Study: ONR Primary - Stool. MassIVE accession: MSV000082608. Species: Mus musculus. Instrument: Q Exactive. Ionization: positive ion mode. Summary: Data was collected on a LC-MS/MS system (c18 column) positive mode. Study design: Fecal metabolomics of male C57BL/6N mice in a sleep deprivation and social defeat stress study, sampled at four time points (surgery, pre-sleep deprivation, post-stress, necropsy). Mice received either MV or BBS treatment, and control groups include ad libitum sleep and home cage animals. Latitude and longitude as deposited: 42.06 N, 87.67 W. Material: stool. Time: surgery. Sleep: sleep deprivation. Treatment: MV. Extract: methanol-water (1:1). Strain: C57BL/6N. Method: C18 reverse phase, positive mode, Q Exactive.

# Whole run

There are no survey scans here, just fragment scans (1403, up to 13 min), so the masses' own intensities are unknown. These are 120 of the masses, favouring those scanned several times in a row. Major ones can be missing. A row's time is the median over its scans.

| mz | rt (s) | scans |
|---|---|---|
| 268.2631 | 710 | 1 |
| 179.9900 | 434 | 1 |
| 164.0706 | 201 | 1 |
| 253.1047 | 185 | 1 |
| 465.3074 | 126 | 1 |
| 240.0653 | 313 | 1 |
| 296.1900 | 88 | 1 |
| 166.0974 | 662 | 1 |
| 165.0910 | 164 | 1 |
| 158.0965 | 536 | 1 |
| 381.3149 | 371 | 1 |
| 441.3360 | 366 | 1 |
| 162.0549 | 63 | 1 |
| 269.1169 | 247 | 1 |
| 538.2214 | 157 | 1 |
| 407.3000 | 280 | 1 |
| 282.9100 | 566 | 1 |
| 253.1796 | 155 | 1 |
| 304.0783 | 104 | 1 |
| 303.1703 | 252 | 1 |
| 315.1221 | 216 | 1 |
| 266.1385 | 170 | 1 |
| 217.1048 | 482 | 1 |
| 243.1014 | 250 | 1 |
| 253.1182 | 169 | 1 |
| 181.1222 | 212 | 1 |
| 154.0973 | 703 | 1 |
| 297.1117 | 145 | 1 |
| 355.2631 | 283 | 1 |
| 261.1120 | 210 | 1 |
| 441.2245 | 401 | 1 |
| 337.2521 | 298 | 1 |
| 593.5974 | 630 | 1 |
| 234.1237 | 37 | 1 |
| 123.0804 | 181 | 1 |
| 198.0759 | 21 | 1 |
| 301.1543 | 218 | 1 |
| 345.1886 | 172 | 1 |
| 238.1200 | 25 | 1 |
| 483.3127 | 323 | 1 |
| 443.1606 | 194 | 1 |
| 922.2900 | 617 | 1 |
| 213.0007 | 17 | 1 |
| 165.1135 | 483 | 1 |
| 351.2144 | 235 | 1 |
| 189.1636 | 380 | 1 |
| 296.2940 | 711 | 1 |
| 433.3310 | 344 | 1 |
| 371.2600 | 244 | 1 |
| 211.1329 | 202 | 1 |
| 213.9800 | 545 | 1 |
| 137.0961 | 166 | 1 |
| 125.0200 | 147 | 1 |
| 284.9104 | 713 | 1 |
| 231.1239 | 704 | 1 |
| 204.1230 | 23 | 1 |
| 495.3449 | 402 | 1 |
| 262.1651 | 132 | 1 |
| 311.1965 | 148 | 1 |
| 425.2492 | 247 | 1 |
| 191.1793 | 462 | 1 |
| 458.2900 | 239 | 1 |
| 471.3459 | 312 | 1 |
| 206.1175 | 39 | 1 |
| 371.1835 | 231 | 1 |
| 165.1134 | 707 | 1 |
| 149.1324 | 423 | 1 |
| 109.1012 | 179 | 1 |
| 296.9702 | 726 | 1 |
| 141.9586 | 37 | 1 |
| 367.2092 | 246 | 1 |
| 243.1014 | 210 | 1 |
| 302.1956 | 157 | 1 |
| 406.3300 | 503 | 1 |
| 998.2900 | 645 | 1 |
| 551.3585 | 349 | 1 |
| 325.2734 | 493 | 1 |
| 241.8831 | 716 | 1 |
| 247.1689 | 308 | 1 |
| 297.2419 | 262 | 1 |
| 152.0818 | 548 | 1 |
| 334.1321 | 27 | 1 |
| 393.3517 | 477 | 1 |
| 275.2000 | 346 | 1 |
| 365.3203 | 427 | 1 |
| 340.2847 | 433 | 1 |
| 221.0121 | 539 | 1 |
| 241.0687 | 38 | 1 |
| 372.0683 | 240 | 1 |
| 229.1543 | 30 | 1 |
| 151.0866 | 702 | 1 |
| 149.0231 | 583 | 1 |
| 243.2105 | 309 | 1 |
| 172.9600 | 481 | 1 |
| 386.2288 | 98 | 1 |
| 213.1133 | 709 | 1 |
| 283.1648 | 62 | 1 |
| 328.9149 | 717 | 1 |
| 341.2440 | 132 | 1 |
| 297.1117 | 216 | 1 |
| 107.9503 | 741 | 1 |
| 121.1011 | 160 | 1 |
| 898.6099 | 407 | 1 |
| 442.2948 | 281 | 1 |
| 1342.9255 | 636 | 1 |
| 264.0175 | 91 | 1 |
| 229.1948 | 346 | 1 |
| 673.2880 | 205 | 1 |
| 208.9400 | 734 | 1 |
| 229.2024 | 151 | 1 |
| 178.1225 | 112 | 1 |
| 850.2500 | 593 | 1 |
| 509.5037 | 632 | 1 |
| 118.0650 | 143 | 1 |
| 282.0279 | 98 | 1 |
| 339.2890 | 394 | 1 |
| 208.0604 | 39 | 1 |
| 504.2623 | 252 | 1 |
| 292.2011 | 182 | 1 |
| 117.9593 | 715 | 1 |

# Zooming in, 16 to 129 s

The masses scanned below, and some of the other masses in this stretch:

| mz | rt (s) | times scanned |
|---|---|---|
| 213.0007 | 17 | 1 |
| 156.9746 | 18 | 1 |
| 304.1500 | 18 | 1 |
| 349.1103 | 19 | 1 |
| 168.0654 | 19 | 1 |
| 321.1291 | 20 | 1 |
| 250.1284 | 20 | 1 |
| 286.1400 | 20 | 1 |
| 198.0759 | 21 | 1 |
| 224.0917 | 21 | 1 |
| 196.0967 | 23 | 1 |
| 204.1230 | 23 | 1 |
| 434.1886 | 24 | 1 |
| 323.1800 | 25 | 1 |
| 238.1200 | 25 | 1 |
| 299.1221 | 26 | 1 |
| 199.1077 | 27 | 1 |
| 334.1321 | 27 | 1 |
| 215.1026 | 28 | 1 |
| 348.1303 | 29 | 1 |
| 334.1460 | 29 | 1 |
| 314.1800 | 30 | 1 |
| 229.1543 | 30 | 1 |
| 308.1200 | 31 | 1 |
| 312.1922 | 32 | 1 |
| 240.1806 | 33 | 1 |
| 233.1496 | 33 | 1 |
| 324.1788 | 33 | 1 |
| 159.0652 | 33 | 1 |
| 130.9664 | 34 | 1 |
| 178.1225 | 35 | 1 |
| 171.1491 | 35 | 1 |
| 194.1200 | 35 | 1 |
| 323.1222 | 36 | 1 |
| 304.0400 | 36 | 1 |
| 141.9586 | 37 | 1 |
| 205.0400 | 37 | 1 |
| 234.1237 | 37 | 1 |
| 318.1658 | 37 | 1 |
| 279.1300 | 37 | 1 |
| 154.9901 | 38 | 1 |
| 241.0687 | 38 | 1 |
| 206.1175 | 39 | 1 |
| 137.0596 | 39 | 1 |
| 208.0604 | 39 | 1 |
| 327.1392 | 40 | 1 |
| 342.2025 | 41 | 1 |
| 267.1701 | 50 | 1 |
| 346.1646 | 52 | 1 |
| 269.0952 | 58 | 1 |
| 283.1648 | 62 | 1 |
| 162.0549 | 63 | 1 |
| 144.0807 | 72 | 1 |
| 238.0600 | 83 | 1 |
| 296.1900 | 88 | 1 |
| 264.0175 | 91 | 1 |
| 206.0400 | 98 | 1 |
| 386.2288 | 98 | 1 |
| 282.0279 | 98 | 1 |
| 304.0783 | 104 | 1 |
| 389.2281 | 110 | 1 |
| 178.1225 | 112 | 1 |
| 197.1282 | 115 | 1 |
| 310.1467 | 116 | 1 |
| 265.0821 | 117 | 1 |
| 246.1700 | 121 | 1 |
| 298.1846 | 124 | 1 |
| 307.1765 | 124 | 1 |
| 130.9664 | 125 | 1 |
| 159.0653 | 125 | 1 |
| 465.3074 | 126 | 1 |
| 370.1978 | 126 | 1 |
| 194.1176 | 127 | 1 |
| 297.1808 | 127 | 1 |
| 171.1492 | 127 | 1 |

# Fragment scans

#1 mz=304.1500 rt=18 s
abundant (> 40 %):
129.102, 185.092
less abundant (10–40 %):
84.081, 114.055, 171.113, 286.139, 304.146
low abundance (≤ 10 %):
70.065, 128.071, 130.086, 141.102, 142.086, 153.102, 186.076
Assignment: [M+H]+ of C12H21N3O6, probably Nicotianamine, NC(CCNC(CCN1CCC1C(=O)O)C(=O)O)C(=O)O. (p = 0.72).
Structure candidates for C12H21N3O6 [M+H]+, most likely first: 0.72 Nicotianamine, NC(CCNC(CCN1CCC1C(=O)O)C(=O)O)C(=O)O; 0.28 not listed
Fragment ions: 286.139 C12H20N3O5+; 186.076 C8H12NO4+ (*C(CCN1CCC1C(=O)O)C(=O)O); 185.092 C8H13N2O3+; 171.113 C8H15N2O2+; 153.102 C8H13N2O+; 142.086 C7H12NO2+; 141.102 C7H13N2O+; 130.086 C6H12NO2+ (*CCN1CCC1C(=O)O); 129.102 C6H13N2O+; 128.071 C6H10NO2+ (*CCN1CCC1C(=O)O); 114.055 C5H8NO2+ (*CN1CCC1C(=O)O); 84.081 C5H10N+; 70.065 C4H8N+

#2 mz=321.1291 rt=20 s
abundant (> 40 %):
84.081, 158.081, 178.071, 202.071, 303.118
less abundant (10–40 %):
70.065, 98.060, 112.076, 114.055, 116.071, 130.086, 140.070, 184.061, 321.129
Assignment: Ion C12H21N2O8+, likely [M+H]+ of C12H20N2O8; structure open. (p = 0.95).
Structure candidates for C12H20N2O8 [M+H]+, most likely first: 0.41 Mugineic acid, O=C(O)C(O)CCNC(C(=O)O)C(O)CN1CCC1C(=O)O; 0.14 3-epi-3-hydroxy-2'-deoxymugineic acid, O=C(O)C(O)CCNC(CCN1CC(O)C1C(=O)O)C(=O)O; 0.45 not listed
Fragment ions: 321.129 precursor; 303.118 C12H19N2O7+; 202.071 C8H12NO5+; 184.061 C8H10NO4+; 178.071 C6H12NO5+; 158.081 C7H12NO3+; 140.070 C7H10NO2+; 130.086 C6H12NO2+; 116.071 C5H10NO2+; 114.055 C5H8NO2+; 112.076 C6H10NO+; 98.060 C5H8NO+; 84.081 C5H10N+; 70.065 C4H8N+

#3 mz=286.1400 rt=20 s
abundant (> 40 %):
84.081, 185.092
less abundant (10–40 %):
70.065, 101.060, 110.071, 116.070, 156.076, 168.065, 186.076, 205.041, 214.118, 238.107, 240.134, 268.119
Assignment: Elutes with scan 1, and the two masses fit one molecule, C12H21N3O6, as [M+H]+ there and [M+H-H2O]+ here. Without that clue: Losses from the precursor: CH2O2 to 240.134. Tentative formulas, best first: C12H20N3O5+ 0.73. Top candidate: [M+H]+ of C12H19N3O5. If C12H20N3O5+: peaks explained: 240.134 C11H18N3O3+, 214.118 C9H16N3O3+, 186.076 C8H12NO4+, 185.092 C8H13N2O3+, 168.065 C8H10NO3+, 156.076 C6H10N3O2+, 116.070 C5H10NO2+, 110.071 C5H8N3+, 101.060 C5H9O2+, 84.081 C5H10N+, 70.065 C4H8N+.

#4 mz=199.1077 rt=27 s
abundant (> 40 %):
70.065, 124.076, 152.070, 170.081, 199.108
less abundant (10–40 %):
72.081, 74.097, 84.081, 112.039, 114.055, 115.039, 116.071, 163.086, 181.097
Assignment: Composition C9H15N2O3+; not identified further. (p = 0.99).
Fragment ions: 199.108 precursor; 181.097 C9H13N2O2+; 170.081 C8H12NO3+; 163.086 C9H11N2O+; 152.070 C8H10NO2+; 124.076 C7H10NO+; 116.071 C5H10NO2+; 115.039 C5H7O3+; 114.055 C5H8NO2+; 112.039 C5H6NO2+; 84.081 C5H10N+; 74.097 C4H12N+; 72.081 C4H10N+; 70.065 C4H8N+

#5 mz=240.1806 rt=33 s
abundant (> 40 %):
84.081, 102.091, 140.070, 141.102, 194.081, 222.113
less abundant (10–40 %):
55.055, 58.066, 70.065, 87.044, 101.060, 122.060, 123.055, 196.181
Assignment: Tentative composition C10H26NO5+. This spectrum alone may not be enough to confirm it.

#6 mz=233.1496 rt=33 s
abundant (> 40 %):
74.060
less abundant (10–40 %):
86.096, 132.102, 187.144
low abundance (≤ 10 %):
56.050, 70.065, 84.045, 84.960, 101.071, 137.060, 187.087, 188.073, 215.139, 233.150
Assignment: Ion C10H21N2O4+, likely [M+H]+ of C10H20N2O4; structure open. (p = 0.98).
Fragment ions: 233.150 precursor; 215.139 C10H19N2O3+; 187.144 C9H19N2O2+; 132.102 C6H14NO2+; 101.071 C4H9N2O+; 86.096 C5H12N+; 74.060 C3H8NO+; 56.050 C3H6N+

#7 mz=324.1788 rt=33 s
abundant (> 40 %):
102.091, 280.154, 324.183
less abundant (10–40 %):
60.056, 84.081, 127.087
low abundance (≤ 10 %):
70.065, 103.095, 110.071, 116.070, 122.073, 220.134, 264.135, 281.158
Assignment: Low-mass fragments fit 127.087 C6H11N2O+, 102.091 C5H12NO+, 84.081 C5H10N+.

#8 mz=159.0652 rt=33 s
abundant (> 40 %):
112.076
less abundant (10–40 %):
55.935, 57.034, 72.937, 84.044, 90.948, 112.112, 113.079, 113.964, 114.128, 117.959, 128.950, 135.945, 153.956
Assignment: Tentative composition C7H11O4+. This scan alone may not settle the call. Much of the strong signal is not assigned to this ion.

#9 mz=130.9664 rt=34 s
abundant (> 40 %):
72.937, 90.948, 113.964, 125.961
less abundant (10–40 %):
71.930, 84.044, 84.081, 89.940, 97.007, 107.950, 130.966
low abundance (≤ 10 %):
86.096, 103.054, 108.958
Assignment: Likely inorganic or metal-containing ion. (p = 0.80)

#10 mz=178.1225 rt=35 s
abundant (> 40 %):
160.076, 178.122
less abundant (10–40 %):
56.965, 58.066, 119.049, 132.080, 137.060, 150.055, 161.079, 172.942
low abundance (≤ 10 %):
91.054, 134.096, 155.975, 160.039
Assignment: Tentative composition C11H16NO+. This scan alone may not settle the call.

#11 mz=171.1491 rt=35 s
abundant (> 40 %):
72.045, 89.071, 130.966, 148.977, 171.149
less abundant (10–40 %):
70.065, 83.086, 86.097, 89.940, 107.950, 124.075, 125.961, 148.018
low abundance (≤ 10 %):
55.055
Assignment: Tentative composition C9H19N2O+.

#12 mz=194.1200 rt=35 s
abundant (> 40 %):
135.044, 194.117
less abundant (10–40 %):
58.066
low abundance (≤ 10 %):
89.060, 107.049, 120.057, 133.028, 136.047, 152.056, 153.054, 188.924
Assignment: Ion C11H16NO2+, likely [M+H]+ of C11H15NO2; structure open. (p = 0.89).
Structure candidates for C11H15NO2 [M+H]+, most likely first: 0.29 Butyl 4-aminobenzoate, CCCCOC(=O)c1ccc(N)cc1; 0.07 pentyl pyridine-4-carboxylate, CCCCCOC(=O)c1ccncc1; 0.64 not listed
Fragment ions: 194.117 precursor; 135.044 C8H7O2+; 107.049 C7H7O+; 58.066 C3H8N+

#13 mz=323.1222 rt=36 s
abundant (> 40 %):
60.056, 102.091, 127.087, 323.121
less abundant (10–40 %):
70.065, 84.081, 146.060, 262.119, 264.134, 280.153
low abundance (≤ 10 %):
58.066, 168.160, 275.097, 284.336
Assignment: Tentative composition C13H20N2NaO6+. Another ion of the same compound would help confirm this. (p = 0.51).
Fragment ions: 323.121 precursor; 146.060 C9H8NO+; 127.087 C6H11N2O+; 102.091 C5H12NO+; 84.081 C5H10N+; 70.065 C4H8N+; 58.066 C3H8N+

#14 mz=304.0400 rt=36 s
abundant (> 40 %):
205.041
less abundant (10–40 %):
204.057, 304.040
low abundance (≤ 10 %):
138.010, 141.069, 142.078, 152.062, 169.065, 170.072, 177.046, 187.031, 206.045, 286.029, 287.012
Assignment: Probably not a sample metabolite as such: calcium adduct ion, CaC17H12O3+. (p = 0.53)

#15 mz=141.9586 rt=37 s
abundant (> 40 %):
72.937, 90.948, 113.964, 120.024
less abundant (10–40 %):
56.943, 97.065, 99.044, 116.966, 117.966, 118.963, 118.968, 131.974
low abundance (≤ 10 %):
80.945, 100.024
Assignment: Probably not a sample metabolite as such: iron adduct ion, FeC3H4NO2+. (p = 0.97)

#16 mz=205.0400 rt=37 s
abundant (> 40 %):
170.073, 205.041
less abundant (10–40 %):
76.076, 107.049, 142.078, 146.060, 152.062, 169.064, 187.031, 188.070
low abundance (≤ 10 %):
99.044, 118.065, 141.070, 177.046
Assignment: Ion C12H10ClO+, likely [M+H]+ of C12H9ClO; structure open. (p = 0.84).
Fragment ions: 205.041 precursor; 187.031 C12H8Cl+; 177.046 C11H10Cl+; 170.073 C12H10O+•; 169.064 C12H9O+; 152.062 C12H8+•; 142.078 C11H10+•; 141.070 C11H9+; 107.049 C7H7O+

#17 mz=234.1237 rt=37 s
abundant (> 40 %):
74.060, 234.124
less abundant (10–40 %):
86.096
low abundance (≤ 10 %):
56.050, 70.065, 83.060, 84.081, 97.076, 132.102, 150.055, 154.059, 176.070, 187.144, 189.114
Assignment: Tentative composition C12H16N3O2+. This spectrum alone may not be enough to confirm it. (p = 0.71).
Fragment ions: 234.124 precursor; 176.070 C10H10NO2+; 150.055 C8H8NO2+; 97.076 C5H9N2+; 86.096 C5H12N+; 84.081 C5H10N+; 83.060 C4H7N2+; 74.060 C3H8NO+; 70.065 C4H8N+; 56.050 C3H6N+

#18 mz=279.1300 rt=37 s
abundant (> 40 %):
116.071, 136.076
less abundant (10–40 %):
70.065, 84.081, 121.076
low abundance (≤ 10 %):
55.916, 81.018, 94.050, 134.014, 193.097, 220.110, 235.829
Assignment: Tentative formulas, best first: C9H19N4O6+ 0.55. Top candidate: [M+H]+ of C9H18N4O6. If C9H19N4O6+: assigned product ions: 136.076 C8H10NO+, 121.076 C7H9N2+, 116.071 C5H10NO2+, 94.050 C2H8NO3+, 84.081 C5H10N+, 70.065 C4H8N+.

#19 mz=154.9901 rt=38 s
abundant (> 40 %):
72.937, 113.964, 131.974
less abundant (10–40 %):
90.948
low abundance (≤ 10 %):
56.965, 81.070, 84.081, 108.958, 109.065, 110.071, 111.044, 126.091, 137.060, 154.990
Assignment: Likely inorganic or metal-containing ion. (p = 0.80)

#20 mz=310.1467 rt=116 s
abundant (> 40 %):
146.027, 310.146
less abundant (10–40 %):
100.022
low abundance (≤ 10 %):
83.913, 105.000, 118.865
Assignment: Ion C16H24NO3S+, likely [M+H]+ of C16H23NO3S; structure open. (p = 0.98). Class: Carboxylic acids and derivatives.
Structure candidates for C16H23NO3S [M+H]+, most likely first: 0.16 CCC(C)(C)c1ccc(OCC2NC(C(=O)O)CS2)cc1; 0.04 Cc1ccc(C(C)(C)C)c(OCC2NC(C(=O)O)CS2)c1; 0.80 not listed
Fragment ions: 310.146 precursor; 146.027 C5H8NO2S+; 105.000 C3H5O2S+; 100.022 C4H6NS+

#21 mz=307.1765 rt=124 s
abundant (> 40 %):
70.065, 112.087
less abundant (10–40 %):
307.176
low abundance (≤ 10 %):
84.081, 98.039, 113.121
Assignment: Low-mass fragments fit 112.087 C5H10N3+, 70.065 C4H8N+. Tentative formulas, best first: C15H23N4O3+ 0.38.

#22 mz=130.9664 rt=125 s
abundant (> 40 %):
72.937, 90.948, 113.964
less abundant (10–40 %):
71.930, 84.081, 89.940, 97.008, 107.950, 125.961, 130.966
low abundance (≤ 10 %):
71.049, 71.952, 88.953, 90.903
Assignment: Likely inorganic or metal-containing ion. (p = 0.80)

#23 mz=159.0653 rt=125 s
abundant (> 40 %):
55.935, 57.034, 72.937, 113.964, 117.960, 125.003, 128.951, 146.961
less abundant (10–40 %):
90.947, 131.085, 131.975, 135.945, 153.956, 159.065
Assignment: Tentative composition C7H11O4+. This scan alone may not settle the call. Much of the strong signal is not assigned to this ion.

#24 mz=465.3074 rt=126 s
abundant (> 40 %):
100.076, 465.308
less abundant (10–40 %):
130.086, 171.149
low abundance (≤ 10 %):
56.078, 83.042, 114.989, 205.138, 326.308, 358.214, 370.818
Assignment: Ion C24H41N4O5+, likely [M+H]+ of C24H40N4O5; structure open. This scan alone may not settle the call. (p = 0.71).
Fragment ions: 465.308 precursor; 171.149 C9H19N2O+; 130.086 C6H12NO2+; 100.076 C5H10NO+

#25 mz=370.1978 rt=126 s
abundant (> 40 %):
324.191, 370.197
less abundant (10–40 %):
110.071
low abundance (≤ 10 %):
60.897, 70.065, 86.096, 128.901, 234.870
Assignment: Ion C17H28N3O6+, likely [M+H]+ of C17H27N3O6; structure open. (p = 0.85). Class: Carboxylic acids and derivatives.
Structure candidates for C17H27N3O6 [M+H]+, most likely first: 0.09 O=C(O)CCCCCCCCC(O)C(=O)NC(Cc1cnc[nH]1)C(=O)O (in silico); 0.05 O=C(O)CCCCCCCC(O)CC(=O)NC(Cc1cnc[nH]1)C(=O)O (in silico); 0.86 not listed
Fragment ions: 370.197 precursor; 324.191 C16H26N3O4+; 110.071 C5H8N3+; 86.096 C5H12N+; 70.065 C4H8N+

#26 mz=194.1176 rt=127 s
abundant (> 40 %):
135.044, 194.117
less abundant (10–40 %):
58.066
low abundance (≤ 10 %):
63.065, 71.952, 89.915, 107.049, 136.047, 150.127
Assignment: Ion C11H16NO2+, likely [M]+ of C11H16NO2; structure open. (p = 0.88).
Structure candidates for C11H16NO2 [M]+, most likely first: 0.50 (4-carboxyphenyl)methyl-trimethylazanium, C[N+](C)(C)Cc1ccc(C(=O)O)cc1; 0.06 (3-carboxyphenyl)methyl-trimethylazanium, C[N+](C)(C)Cc1cccc(C(=O)O)c1; 0.44 not listed
Fragment ions: 194.117 precursor; 135.044 C8H7O2+; 58.066 C3H8N+

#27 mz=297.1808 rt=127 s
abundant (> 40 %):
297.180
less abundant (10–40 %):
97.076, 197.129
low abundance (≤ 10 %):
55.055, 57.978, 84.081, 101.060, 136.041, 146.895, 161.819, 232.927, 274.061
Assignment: Tentative composition C15H25N2O4+. (p = 0.63).
Fragment ions: 297.180 precursor; 197.129 C10H17N2O2+; 101.060 C5H9O2+; 97.076 C5H9N2+; 84.081 C5H10N+; 55.055 C4H7+

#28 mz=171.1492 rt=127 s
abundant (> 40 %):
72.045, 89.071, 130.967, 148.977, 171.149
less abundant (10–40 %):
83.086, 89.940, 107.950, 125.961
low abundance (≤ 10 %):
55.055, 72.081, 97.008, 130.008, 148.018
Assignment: Tentative composition C9H19N2O+.

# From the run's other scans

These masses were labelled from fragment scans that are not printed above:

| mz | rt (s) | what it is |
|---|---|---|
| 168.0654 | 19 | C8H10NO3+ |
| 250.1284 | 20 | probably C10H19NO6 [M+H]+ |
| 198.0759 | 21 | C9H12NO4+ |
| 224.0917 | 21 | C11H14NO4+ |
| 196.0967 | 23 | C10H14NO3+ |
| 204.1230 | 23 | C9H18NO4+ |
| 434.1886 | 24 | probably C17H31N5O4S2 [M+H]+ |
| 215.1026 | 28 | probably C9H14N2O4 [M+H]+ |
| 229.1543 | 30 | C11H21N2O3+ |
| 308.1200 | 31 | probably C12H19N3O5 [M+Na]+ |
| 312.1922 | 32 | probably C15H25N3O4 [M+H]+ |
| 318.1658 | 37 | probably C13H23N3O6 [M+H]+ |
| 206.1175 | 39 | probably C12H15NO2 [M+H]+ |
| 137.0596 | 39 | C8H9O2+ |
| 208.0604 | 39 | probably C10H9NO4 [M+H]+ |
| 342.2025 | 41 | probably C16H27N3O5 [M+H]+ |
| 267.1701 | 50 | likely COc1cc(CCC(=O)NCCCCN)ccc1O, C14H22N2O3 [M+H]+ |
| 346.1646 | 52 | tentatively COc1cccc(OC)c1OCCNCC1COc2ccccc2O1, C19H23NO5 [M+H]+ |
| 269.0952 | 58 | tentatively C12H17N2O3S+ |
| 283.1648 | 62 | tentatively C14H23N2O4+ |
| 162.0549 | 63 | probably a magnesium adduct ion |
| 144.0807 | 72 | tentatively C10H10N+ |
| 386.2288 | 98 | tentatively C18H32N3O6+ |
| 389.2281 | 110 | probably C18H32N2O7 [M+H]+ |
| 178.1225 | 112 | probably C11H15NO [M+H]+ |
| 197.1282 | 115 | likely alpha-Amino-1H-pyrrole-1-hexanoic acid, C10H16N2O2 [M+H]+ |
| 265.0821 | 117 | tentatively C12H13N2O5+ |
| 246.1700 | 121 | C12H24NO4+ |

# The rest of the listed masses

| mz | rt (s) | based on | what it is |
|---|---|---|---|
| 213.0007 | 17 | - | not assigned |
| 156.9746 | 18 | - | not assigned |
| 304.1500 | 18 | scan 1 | likely Nicotianamine, C12H21N3O6 [M+H]+ |
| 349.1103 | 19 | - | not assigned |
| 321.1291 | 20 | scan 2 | probably C12H20N2O8 [M+H]+ |
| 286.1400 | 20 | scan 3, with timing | probably [M+H-H2O]+ of the molecule that gives 304.1500 (likely Nicotianamine) |
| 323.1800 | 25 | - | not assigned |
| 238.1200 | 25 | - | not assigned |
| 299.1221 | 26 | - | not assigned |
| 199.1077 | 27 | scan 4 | C9H15N2O3+ |
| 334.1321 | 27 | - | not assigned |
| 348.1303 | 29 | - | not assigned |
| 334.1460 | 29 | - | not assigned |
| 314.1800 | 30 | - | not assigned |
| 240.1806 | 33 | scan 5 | tentatively C10H26NO5+ |
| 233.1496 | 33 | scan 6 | probably C10H20N2O4 [M+H]+ |
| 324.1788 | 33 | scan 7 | not assigned |
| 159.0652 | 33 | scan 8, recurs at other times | tentatively C7H11O4+ (the spectrum may be mixed) (perhaps background, or a peak's tail) |
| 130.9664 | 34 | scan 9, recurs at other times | probably an inorganic or metal-containing ion (perhaps background, or a peak's tail) |
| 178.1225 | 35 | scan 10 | tentatively C11H16NO+ |
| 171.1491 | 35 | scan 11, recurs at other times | tentatively C9H19N2O+ (perhaps background, or a peak's tail) |
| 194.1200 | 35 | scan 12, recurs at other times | probably C11H15NO2 [M+H]+ (perhaps background, or a peak's tail) |
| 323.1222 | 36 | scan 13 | tentatively C13H20N2NaO6+ |
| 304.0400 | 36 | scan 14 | probably a calcium adduct ion |
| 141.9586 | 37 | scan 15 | probably an iron adduct ion |
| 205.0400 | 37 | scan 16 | probably C12H9ClO [M+H]+ |
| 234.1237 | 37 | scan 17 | tentatively C12H16N3O2+ |
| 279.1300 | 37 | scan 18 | not assigned |
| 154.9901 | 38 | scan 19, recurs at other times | probably an inorganic or metal-containing ion (perhaps background, or a peak's tail) |
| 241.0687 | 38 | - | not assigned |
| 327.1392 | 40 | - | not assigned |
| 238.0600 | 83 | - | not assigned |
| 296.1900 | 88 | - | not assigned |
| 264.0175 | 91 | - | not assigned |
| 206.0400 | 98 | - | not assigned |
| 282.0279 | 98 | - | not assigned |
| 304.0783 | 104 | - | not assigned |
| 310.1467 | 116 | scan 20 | probably C16H23NO3S [M+H]+ |
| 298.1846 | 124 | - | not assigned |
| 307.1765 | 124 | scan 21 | not assigned |
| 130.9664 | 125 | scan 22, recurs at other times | probably an inorganic or metal-containing ion (perhaps background, or a peak's tail) |
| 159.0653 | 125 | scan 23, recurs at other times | tentatively C7H11O4+ (the spectrum may be mixed) (perhaps background, or a peak's tail) |
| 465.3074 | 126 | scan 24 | probably C24H40N4O5 [M+H]+ |
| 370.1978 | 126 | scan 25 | probably C17H27N3O6 [M+H]+ |
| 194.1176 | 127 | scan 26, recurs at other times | probably C11H16NO2 [M]+ (perhaps background, or a peak's tail) |
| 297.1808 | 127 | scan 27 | tentatively C15H25N2O4+ |
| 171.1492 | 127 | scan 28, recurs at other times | tentatively C9H19N2O+ (perhaps background, or a peak's tail) |

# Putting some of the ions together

- At 18 s, 2 masses probably come from one molecule, likely Nicotianamine (C12H21N3O6): 304.1500 [M+H]+ and 286.1400 [M+H-H2O]+.